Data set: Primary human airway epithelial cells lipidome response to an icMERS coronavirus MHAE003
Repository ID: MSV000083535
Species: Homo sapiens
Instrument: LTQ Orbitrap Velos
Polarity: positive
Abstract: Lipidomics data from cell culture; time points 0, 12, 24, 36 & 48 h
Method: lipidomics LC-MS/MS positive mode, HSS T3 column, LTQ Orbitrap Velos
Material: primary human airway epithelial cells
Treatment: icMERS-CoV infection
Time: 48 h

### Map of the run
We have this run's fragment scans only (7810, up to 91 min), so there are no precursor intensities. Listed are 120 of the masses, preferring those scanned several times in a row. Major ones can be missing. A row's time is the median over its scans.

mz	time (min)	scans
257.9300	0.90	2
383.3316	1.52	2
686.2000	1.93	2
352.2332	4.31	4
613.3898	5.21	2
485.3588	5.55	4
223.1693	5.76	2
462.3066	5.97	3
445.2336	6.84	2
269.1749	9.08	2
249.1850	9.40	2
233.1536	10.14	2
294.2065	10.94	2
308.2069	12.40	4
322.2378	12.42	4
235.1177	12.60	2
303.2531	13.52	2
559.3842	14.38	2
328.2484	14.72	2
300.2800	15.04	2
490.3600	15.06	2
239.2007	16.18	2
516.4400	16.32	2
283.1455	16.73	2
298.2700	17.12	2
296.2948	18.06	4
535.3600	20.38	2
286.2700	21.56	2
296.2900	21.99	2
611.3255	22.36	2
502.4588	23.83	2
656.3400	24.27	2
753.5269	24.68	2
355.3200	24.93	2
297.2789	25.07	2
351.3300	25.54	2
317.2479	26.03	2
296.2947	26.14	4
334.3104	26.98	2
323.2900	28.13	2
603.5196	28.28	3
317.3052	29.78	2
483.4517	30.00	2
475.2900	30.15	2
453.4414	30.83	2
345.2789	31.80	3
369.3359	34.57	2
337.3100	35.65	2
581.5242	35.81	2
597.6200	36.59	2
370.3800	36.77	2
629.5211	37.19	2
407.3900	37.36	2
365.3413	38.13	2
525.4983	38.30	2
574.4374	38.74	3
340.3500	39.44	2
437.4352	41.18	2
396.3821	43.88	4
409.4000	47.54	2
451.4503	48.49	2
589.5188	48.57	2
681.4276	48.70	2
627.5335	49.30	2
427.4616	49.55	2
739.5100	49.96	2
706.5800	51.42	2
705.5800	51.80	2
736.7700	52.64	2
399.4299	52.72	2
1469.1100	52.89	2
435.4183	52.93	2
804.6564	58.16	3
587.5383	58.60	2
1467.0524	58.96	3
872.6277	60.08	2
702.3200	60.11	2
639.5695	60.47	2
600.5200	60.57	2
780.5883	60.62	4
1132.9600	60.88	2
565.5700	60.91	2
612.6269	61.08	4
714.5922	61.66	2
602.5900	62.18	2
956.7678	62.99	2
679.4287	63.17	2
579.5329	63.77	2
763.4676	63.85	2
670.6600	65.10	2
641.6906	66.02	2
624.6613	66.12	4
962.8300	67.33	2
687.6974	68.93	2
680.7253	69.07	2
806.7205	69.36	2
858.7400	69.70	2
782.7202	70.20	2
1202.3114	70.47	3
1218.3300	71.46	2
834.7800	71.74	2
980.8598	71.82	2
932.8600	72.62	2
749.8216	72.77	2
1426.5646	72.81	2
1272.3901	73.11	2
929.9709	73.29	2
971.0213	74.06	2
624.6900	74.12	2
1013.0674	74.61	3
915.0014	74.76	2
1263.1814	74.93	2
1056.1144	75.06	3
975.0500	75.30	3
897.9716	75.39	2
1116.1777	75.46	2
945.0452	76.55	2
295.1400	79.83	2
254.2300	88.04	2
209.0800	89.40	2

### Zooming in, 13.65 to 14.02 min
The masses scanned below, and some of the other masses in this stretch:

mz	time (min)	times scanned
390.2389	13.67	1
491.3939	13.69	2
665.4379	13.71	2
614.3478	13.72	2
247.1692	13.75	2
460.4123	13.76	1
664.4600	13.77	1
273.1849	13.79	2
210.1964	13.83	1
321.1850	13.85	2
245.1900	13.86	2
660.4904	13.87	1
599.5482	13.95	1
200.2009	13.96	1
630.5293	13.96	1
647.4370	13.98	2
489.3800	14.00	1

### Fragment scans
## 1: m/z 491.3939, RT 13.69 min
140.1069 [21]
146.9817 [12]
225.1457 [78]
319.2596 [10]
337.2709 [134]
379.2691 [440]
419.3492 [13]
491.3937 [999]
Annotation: Candidate ion formulas, none certain: C28H51N4O3+ 0.28.

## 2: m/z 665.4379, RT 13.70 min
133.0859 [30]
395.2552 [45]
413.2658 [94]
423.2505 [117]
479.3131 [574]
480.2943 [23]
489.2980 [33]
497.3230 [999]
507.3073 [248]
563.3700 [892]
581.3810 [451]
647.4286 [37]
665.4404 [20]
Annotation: Best ion formula, uncertain: C32H66NaO12+. Another ion of the same compound would help confirm this. Much of the strong signal is not assigned to this ion.

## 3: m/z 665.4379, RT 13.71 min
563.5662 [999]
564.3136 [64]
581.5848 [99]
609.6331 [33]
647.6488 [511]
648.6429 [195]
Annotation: Best ion formula, uncertain: C32H66NaO12+. Another ion of the same compound would help confirm this. Much of the strong signal is not assigned to this ion.

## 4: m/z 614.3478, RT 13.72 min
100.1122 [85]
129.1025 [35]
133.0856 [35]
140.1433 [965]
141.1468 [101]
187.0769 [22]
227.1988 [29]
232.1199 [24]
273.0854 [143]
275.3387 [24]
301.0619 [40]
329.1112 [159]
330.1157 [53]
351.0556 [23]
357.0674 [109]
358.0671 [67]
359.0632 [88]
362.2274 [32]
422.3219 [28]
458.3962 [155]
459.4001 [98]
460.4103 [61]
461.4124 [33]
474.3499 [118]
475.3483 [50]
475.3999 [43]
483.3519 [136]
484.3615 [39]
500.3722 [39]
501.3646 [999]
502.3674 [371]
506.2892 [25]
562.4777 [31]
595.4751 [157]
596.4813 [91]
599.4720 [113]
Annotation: By mass alone: 140.1433 C9H18N+, 100.1122 C6H14N+.

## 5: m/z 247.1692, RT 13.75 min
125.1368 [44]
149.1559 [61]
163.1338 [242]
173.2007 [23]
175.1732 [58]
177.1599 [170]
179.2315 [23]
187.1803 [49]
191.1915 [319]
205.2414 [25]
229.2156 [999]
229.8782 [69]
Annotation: The ion is C16H23O2+. A better scan would help confirm this. Much of the strong signal is not assigned to this ion.

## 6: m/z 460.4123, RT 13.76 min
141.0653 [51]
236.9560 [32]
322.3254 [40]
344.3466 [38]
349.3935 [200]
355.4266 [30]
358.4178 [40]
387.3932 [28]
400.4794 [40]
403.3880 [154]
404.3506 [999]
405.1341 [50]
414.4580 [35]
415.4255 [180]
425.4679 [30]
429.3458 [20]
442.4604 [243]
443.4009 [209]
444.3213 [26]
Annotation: Losses from the precursor: C4H8 to 404.3506. By mass alone: 141.0653 C6H9N2O2+.

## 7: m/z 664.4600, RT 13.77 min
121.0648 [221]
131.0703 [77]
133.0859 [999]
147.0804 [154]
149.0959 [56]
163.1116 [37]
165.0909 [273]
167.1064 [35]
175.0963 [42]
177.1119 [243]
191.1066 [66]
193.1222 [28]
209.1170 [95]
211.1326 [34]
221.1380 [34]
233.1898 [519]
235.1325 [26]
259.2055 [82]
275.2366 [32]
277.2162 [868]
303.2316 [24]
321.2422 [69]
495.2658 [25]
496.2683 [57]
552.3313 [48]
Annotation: C34H66NO11+; most likely C34H62O11 as [M+NH4]+. No structure assigned. Confidence 0.97.
Peak formulas, by exact mass:
- 321.2422: C20H33O3+
- 277.2162: C18H29O2+
- 259.2055: C18H27O+
- 233.1898: C16H25O+
- 209.1170: C12H17O3+
- 191.1066: C12H15O2+
- 177.1119: C8H17O4+
- 175.0963: C8H15O4+
- 165.0909: C10H13O2+
- 149.0959: C10H13O+
- 147.0804: C10H11O+
- 133.0859: C6H13O3+
- 131.0703: C6H11O3+
- 121.0648: C8H9O+
Ranked candidates for C34H62O11 [M+NH4]+:
- Oxtoxynol-10, CC(C)(C)CC(C)(C)c1ccc(OCCOCCOCCOCCOCCOCCOCCOCCOCCOCCO)cc1, p=0.47
- CCCCCCCCc1ccc(OCCOCCOCCOCCOCCOCCOCCOCCOCCOCCO)cc1, p=0.09
- CCCCCC(C)(C)c1ccc(OCCOCCOCCOCCOCCOCCOCCOCCOCCOCCO)cc1, p=0.03
- not listed, p=0.41

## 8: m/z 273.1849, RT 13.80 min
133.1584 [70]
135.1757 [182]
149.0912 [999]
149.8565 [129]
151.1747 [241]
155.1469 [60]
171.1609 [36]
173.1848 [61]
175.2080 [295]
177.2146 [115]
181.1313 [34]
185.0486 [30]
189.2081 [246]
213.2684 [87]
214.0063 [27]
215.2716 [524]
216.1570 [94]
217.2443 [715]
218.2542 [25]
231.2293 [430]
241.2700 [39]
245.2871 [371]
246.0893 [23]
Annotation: The ion is C18H25O2+. A better scan would help confirm this. Much of the strong signal is not assigned to this ion.

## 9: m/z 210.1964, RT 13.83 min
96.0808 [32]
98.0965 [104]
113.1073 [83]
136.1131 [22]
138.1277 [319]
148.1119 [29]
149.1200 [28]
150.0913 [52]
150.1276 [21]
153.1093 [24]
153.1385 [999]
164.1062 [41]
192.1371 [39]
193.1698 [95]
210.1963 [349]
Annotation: C12H24N3+; most likely C12H23N3 as [M+H]+. No structure assigned. Confidence 0.85.
Peak formulas, by exact mass:
- 210.1963: C12H24N3+ precursor
- 193.1698: C12H21N2+
- 153.1385: C9H17N2+
- 138.1277: C9H16N+
- 113.1073: C6H13N2+
- 98.0965: C6H12N+

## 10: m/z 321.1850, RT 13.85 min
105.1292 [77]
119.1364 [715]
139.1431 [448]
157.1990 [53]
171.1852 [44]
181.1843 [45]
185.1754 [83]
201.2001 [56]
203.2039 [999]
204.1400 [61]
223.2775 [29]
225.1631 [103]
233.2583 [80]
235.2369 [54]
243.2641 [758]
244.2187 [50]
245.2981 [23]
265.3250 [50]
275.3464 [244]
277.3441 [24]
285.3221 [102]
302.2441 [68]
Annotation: The ion is C22H25O2+. A better scan would help confirm this. Much of the strong signal is not assigned to this ion.

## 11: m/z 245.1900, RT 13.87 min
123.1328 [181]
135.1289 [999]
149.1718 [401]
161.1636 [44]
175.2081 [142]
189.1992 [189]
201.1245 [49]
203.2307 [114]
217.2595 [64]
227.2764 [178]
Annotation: The ion is C17H25O+. A better scan would help confirm this. Much of the strong signal is not assigned to this ion.

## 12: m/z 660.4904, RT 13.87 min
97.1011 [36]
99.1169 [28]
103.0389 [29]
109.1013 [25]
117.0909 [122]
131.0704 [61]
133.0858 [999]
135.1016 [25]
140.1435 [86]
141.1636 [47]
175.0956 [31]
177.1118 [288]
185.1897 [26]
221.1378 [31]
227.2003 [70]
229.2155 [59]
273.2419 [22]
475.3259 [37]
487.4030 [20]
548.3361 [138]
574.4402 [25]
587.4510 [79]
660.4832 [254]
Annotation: [M+NH4]+ of C32H66O12; a weak lead is CCCCCCCCCCOCCOCCOCCOCCOCCOCCOCCOCCOCCOCCOCCO or something close to it. Confidence 0.63. Likely class: Organooxygen compounds.
Peak formulas, by exact mass:
- 660.4832: C32H70NO12+ precursor
- 229.2155: C14H29O2+
- 227.2003: C14H27O2+
- 177.1118: C8H17O4+
- 141.1636: C10H21+
- 133.0858: C6H13O3+
- 131.0704: C6H11O3+
- 117.0909: C6H13O2+

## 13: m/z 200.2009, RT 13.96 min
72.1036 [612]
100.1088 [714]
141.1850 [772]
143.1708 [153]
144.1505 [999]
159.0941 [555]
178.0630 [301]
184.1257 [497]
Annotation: The ion is C12H26NO+. Much of the strong signal is not assigned to this ion.

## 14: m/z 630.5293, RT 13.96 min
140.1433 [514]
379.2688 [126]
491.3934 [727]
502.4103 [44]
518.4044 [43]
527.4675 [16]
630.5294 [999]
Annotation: Candidate ion formulas, none certain: C36H72NO7+ 0.86. Assuming C36H72NO7+: fragment formulas: 518.4044 C28H56NO7+, 502.4103 C28H56NO6+, 491.3934 C27H55O7+, 379.2688 C19H39O7+.

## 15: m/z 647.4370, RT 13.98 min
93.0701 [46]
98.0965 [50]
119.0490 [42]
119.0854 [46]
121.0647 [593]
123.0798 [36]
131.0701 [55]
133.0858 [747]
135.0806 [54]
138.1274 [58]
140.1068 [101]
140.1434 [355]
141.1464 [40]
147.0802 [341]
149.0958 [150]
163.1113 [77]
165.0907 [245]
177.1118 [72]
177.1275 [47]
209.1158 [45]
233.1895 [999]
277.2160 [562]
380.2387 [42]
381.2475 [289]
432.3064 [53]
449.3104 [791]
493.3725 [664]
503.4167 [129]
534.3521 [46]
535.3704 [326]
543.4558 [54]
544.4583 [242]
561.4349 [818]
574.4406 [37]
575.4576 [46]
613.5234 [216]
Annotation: Best ion formula, uncertain: C34H63O11+. Confidence 0.60.
Peak formulas, by exact mass:
- 561.4349: C31H61O8+
- 493.3725: C26H53O8+
- 449.3104: C23H45O8+
- 381.2475: C18H37O8+
- 277.2160: C18H29O2+
- 233.1895: C16H25O+
- 209.1158: C12H17O3+
- 177.1275: C12H17O+
- 177.1118: C8H17O4+
- 165.0907: C10H13O2+
- 163.1113: C11H15O+
- 149.0958: C10H13O+
- 147.0802: C10H11O+
- 135.0806: C9H11O+
- 133.0858: C6H13O3+
- 131.0701: C6H11O3+
- 121.0647: C8H9O+
- 119.0854: C9H11+
- 119.0490: C8H7O+
- 93.0701: C7H9+

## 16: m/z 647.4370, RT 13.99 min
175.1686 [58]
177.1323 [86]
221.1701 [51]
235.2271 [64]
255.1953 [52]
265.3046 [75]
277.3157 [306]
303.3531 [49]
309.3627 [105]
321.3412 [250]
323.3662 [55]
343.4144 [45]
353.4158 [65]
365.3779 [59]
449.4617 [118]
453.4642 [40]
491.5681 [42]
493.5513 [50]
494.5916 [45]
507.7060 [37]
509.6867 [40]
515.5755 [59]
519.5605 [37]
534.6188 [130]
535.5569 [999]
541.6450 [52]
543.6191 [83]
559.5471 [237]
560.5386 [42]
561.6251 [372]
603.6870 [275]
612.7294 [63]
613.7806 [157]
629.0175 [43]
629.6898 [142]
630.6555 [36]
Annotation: Best ion formula, uncertain: C34H63O11+. A better scan would help confirm this. Much of the strong signal is not assigned to this ion.

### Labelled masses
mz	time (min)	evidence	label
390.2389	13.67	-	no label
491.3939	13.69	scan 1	no label
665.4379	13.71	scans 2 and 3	tentatively C32H66NaO12+ (the spectrum may be mixed)
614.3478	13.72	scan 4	no label
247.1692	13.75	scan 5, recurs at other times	probably C16H23O2+ (the spectrum may be mixed) (perhaps background, or a peak's tail)
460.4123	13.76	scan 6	no label
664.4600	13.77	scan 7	probably C34H62O11 [M+NH4]+
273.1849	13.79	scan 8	probably C18H25O2+ (the spectrum may be mixed)
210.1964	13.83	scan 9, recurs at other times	probably C12H23N3 [M+H]+ (perhaps background, or a peak's tail)
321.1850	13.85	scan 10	probably C22H25O2+ (the spectrum may be mixed)
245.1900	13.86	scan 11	probably C17H25O+ (the spectrum may be mixed)
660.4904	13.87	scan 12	tentatively CCCCCCCCCCOCCOCCOCCOCCOCCOCCOCCOCCOCCOCCOCCO or an isomer, C32H66O12 [M+NH4]+, usually a lab contaminant
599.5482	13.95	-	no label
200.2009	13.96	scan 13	probably C12H26NO+ (the spectrum may be mixed)
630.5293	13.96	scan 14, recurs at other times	no label (perhaps background, or a peak's tail)
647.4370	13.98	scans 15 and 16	tentatively C34H63O11+
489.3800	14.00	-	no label